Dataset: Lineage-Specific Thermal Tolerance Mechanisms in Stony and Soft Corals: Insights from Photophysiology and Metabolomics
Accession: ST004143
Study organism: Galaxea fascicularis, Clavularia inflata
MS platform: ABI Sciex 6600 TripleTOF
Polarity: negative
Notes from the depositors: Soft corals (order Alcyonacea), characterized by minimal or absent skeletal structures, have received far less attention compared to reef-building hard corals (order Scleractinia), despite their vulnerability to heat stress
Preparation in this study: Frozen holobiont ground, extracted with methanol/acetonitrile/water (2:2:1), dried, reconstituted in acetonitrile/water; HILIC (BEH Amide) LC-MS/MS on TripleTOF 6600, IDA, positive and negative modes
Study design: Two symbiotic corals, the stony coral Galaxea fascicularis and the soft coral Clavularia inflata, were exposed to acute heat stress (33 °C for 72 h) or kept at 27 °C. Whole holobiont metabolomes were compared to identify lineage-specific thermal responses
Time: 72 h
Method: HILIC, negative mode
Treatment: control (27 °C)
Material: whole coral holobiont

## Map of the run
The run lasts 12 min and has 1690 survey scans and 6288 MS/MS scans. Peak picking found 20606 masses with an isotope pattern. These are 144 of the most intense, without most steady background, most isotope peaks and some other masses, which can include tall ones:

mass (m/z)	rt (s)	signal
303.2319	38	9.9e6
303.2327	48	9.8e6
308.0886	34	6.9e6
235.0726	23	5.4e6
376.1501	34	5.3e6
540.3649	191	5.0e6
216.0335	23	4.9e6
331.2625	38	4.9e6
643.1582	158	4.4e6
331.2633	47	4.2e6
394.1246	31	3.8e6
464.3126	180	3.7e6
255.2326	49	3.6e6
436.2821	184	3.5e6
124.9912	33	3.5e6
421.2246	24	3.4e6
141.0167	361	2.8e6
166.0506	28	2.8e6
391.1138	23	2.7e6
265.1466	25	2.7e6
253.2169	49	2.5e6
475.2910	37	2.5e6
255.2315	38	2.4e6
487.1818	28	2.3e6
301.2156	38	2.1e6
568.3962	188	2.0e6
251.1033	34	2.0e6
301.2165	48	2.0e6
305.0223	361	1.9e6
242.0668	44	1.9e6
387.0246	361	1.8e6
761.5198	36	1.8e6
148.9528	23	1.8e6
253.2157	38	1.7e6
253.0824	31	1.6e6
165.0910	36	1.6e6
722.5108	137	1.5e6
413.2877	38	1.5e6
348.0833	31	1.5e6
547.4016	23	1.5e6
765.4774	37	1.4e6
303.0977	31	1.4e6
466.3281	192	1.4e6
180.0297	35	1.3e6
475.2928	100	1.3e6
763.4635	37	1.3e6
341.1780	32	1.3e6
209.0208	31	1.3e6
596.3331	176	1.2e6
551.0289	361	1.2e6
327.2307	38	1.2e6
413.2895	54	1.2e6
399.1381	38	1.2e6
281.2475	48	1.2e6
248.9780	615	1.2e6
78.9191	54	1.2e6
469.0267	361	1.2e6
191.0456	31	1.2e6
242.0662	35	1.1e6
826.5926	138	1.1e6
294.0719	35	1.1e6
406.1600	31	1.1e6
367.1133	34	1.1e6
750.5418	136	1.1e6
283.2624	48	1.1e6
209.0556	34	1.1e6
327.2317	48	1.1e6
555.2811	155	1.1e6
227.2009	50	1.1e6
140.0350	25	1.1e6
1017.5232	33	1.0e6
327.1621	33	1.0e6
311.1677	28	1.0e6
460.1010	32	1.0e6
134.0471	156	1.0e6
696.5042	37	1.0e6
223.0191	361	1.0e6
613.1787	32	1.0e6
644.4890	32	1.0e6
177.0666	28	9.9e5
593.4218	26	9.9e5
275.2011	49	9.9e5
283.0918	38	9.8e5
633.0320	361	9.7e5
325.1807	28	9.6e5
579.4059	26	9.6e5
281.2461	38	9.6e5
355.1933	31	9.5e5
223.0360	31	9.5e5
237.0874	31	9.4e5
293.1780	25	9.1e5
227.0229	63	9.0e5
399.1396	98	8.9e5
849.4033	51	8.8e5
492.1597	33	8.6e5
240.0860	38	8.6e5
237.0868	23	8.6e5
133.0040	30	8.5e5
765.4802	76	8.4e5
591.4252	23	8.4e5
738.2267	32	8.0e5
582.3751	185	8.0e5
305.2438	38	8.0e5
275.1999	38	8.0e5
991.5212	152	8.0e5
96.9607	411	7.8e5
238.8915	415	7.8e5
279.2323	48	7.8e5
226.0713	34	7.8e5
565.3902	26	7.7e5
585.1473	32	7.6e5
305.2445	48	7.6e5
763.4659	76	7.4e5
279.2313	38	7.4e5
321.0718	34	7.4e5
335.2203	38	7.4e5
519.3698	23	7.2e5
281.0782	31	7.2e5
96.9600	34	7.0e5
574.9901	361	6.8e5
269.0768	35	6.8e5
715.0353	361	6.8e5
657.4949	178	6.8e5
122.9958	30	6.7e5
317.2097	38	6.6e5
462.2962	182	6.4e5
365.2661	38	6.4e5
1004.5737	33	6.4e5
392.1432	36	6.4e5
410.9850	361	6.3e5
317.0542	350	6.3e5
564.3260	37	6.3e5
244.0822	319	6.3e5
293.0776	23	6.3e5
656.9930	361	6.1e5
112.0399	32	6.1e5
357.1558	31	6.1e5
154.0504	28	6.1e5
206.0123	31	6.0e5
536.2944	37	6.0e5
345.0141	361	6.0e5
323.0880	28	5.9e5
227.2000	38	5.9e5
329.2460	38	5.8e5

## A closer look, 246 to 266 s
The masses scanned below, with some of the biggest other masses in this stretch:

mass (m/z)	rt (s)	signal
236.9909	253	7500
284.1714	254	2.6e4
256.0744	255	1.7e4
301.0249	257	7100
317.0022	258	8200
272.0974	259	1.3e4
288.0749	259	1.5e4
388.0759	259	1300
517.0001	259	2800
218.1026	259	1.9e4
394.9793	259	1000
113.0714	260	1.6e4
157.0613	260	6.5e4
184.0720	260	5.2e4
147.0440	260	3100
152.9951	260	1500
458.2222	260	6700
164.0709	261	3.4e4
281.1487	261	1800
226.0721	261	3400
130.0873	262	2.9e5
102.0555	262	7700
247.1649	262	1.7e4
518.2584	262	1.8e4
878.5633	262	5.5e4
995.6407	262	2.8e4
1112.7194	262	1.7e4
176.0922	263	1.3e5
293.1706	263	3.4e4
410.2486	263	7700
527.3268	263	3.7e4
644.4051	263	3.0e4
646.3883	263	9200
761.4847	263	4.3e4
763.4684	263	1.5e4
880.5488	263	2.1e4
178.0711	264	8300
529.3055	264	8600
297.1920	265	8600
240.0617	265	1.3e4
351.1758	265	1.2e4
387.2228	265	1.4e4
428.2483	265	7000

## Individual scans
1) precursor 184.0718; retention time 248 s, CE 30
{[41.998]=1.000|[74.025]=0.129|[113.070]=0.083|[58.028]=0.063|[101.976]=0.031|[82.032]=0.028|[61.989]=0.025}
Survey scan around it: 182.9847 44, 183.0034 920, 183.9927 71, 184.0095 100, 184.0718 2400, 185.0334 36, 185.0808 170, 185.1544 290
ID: Tentative composition C7H10N3O3-. (p = 0.68). Class: Carboxylic acids and derivatives.
Assigned peaks:
  41.998 CNO-
  58.028 C2H4NO-
  74.025 C2H4NO2-
Candidates for C7H11N3O3 [M-H]-, with the chance of each:
  N#CCCC(N)C(=O)NCC(=O)O (in silico) 0.10
  NC1=NC(C(=O)NCC(=O)O)CC1 (in silico) 0.03
  not listed 0.87

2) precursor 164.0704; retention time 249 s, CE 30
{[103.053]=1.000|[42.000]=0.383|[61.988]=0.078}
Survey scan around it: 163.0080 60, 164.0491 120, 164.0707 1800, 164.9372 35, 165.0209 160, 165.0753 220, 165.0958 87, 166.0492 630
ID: Composition C9H10NO2-; not identified further. This scan alone may not settle the call. Some main peaks are unassigned, so the spectrum may be mixed.

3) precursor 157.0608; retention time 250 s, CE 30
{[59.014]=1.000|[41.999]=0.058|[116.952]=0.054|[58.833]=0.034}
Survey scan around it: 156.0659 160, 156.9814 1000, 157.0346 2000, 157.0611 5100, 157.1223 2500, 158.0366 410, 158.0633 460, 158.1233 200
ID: Ion C6H9N2O3-, likely [M-H]- of C6H10N2O3; structure open. (p = 0.83) The spectrum may be mixed.
Assigned peaks:
  41.999 CNO-
  59.014 C2H3O2- loss of C4H6N2O

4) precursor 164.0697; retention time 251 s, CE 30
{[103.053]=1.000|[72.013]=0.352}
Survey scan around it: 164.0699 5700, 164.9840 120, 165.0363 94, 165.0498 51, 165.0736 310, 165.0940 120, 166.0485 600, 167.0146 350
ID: Composition C9H10NO2-; not identified further. This scan alone may not settle the call. Some main peaks are unassigned, so the spectrum may be mixed.

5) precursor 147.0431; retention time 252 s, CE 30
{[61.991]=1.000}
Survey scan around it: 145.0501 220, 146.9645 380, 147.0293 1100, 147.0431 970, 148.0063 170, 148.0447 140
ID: Tentative composition C9H7O2-. This scan alone may not settle the call. Some main peaks are unassigned, so the spectrum may be mixed. The spectrum may be mixed.

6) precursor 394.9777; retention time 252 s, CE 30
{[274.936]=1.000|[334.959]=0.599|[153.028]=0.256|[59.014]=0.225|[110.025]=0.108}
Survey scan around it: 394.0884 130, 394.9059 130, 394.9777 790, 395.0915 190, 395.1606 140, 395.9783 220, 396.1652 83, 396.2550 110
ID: Reads as inorganic or metal-containing ion. This scan alone may not settle the call. (p = 0.78)

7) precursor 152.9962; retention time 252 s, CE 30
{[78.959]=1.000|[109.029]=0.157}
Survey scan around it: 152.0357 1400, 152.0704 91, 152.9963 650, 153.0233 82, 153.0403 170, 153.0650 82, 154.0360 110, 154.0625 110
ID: Composition C3H6O5P-; not identified further. (p = 1.00).
Assigned peaks:
  78.959 O3P- loss of C3H6O2

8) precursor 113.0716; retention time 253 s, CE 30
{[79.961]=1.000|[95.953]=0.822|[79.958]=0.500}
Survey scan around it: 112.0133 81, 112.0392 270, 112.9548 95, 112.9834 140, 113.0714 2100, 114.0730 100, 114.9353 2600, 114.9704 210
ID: Tentative composition C5H9N2O-. Some main peaks are unassigned, so the spectrum may be mixed.

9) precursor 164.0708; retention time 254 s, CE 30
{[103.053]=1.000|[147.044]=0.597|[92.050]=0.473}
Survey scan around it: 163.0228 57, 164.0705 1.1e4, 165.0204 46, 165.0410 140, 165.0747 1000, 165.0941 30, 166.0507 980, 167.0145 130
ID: Ion C9H10NO2-, likely [M-H]- of C9H11NO2; structure open. (p = 0.83).
Assigned peaks:
  92.050 C6H6N- loss of C3H4O2
  147.044 C9H7O2- loss of NH3
Candidates for C9H11NO2 [M-H]-, with the chance of each:
  Phenylalanine, NC(Cc1ccccc1)C(=O)O 0.42
  not listed 0.58

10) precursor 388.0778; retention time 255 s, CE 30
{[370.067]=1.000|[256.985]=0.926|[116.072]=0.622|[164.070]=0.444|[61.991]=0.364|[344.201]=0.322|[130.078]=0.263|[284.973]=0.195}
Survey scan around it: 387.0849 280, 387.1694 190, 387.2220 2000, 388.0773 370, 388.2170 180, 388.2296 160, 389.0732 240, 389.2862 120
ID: Mass differences fit H2O to 370.067. Small ions: 116.072 C5H10NO2-. The spectrum may be mixed.

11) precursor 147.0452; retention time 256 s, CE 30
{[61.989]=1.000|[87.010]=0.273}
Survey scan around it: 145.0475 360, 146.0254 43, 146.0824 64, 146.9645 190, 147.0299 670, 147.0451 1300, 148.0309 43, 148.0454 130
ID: Comes out with scan 9, whose fragments include this mass, so it may be a piece formed before the scan. From this scan alone: Tentative composition C9H7O2-. This scan alone may not settle the call. Some main peaks are unassigned, so the spectrum may be mixed.

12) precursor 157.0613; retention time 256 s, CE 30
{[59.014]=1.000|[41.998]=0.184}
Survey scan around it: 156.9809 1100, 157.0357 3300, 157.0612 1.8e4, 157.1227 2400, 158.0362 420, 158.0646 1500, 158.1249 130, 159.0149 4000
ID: Ion C6H9N2O3-, likely [M-H]- of C6H10N2O3; structure open. (p = 0.83).
Assigned peaks:
  41.998 CNO-
  59.014 C2H3O2- loss of C4H6N2O

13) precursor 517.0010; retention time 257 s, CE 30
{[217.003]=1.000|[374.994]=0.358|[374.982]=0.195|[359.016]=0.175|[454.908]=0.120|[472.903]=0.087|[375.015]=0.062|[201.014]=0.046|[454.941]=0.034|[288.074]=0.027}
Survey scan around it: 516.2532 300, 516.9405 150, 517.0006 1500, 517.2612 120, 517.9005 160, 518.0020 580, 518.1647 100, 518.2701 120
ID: Reads as metal adduct ion. (p = 0.51)

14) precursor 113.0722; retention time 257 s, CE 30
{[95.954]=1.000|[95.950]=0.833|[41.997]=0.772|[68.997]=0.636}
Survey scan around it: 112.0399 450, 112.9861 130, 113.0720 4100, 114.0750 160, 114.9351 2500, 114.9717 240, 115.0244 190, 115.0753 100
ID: Tentative composition C5H9N2O-. Some main peaks are unassigned, so the spectrum may be mixed.

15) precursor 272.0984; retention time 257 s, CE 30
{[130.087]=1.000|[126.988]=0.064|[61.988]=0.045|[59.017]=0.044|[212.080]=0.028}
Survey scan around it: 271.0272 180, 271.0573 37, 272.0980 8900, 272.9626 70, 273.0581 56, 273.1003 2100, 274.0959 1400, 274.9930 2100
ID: Ranked ion formulas (unconfirmed): C8H18NO9-, score 0.28.

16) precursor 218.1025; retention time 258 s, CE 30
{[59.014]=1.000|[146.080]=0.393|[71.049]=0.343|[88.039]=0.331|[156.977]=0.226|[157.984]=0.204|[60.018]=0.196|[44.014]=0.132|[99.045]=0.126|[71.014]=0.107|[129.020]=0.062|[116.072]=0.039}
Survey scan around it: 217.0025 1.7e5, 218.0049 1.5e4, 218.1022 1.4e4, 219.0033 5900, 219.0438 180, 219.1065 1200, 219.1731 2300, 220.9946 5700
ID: Formula C9H17NO5, ion [M-H]-. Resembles pantothenic acid (CC(C)(CO)C(O)C(=O)NCCC(=O)O) but not peak for peak; possibly an isomer.
Assigned peaks:
  44.014 CH2NO-
  59.014 C2H3O2-
  71.014 C3H3O2-
  71.049 C4H7O-
  88.039 C3H6NO2-
  99.045 C5H7O2-
  116.072 C5H10NO2-
  146.080 C6H12NO3- loss of C3H4O2

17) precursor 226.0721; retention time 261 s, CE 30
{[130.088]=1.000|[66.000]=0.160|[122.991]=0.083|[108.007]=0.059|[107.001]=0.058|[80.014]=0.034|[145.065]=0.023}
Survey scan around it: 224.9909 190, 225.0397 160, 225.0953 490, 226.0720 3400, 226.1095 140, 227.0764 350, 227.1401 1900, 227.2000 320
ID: Tentative composition C10H12NO5-. Another ion of the same compound would help confirm this.

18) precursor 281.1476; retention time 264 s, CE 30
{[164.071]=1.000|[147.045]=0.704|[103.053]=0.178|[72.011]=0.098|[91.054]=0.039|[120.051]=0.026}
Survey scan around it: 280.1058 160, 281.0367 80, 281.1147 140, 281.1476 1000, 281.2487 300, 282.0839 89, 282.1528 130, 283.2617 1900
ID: Ranked ion formulas (unconfirmed): C14H21N2O4-, score 0.21.

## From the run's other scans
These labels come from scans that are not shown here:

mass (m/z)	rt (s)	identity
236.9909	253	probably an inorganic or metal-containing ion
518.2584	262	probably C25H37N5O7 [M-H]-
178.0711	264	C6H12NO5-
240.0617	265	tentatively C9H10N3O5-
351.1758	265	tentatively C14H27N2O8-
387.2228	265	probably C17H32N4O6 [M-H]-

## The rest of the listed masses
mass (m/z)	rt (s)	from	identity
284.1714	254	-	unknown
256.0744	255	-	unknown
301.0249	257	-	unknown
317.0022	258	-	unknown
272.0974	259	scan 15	unknown
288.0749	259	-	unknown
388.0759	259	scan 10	unknown
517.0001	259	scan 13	probably a metal adduct ion
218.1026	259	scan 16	tentatively pantothenic acid or an isomer, C9H17NO5 [M-H]-
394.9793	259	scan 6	probably an inorganic or metal-containing ion
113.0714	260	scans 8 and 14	tentatively C5H9N2O- (the spectrum may be mixed)
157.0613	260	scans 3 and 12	probably C6H10N2O3 [M-H]- (the spectrum may be mixed)
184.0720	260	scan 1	tentatively C7H10N3O3-
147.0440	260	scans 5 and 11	tentatively C9H7O2- (the spectrum may be mixed)
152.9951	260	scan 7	C3H6O5P-
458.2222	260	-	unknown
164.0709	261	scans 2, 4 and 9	probably C9H11NO2 [M-H]-
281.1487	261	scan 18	unknown
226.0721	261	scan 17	tentatively C10H12NO5-
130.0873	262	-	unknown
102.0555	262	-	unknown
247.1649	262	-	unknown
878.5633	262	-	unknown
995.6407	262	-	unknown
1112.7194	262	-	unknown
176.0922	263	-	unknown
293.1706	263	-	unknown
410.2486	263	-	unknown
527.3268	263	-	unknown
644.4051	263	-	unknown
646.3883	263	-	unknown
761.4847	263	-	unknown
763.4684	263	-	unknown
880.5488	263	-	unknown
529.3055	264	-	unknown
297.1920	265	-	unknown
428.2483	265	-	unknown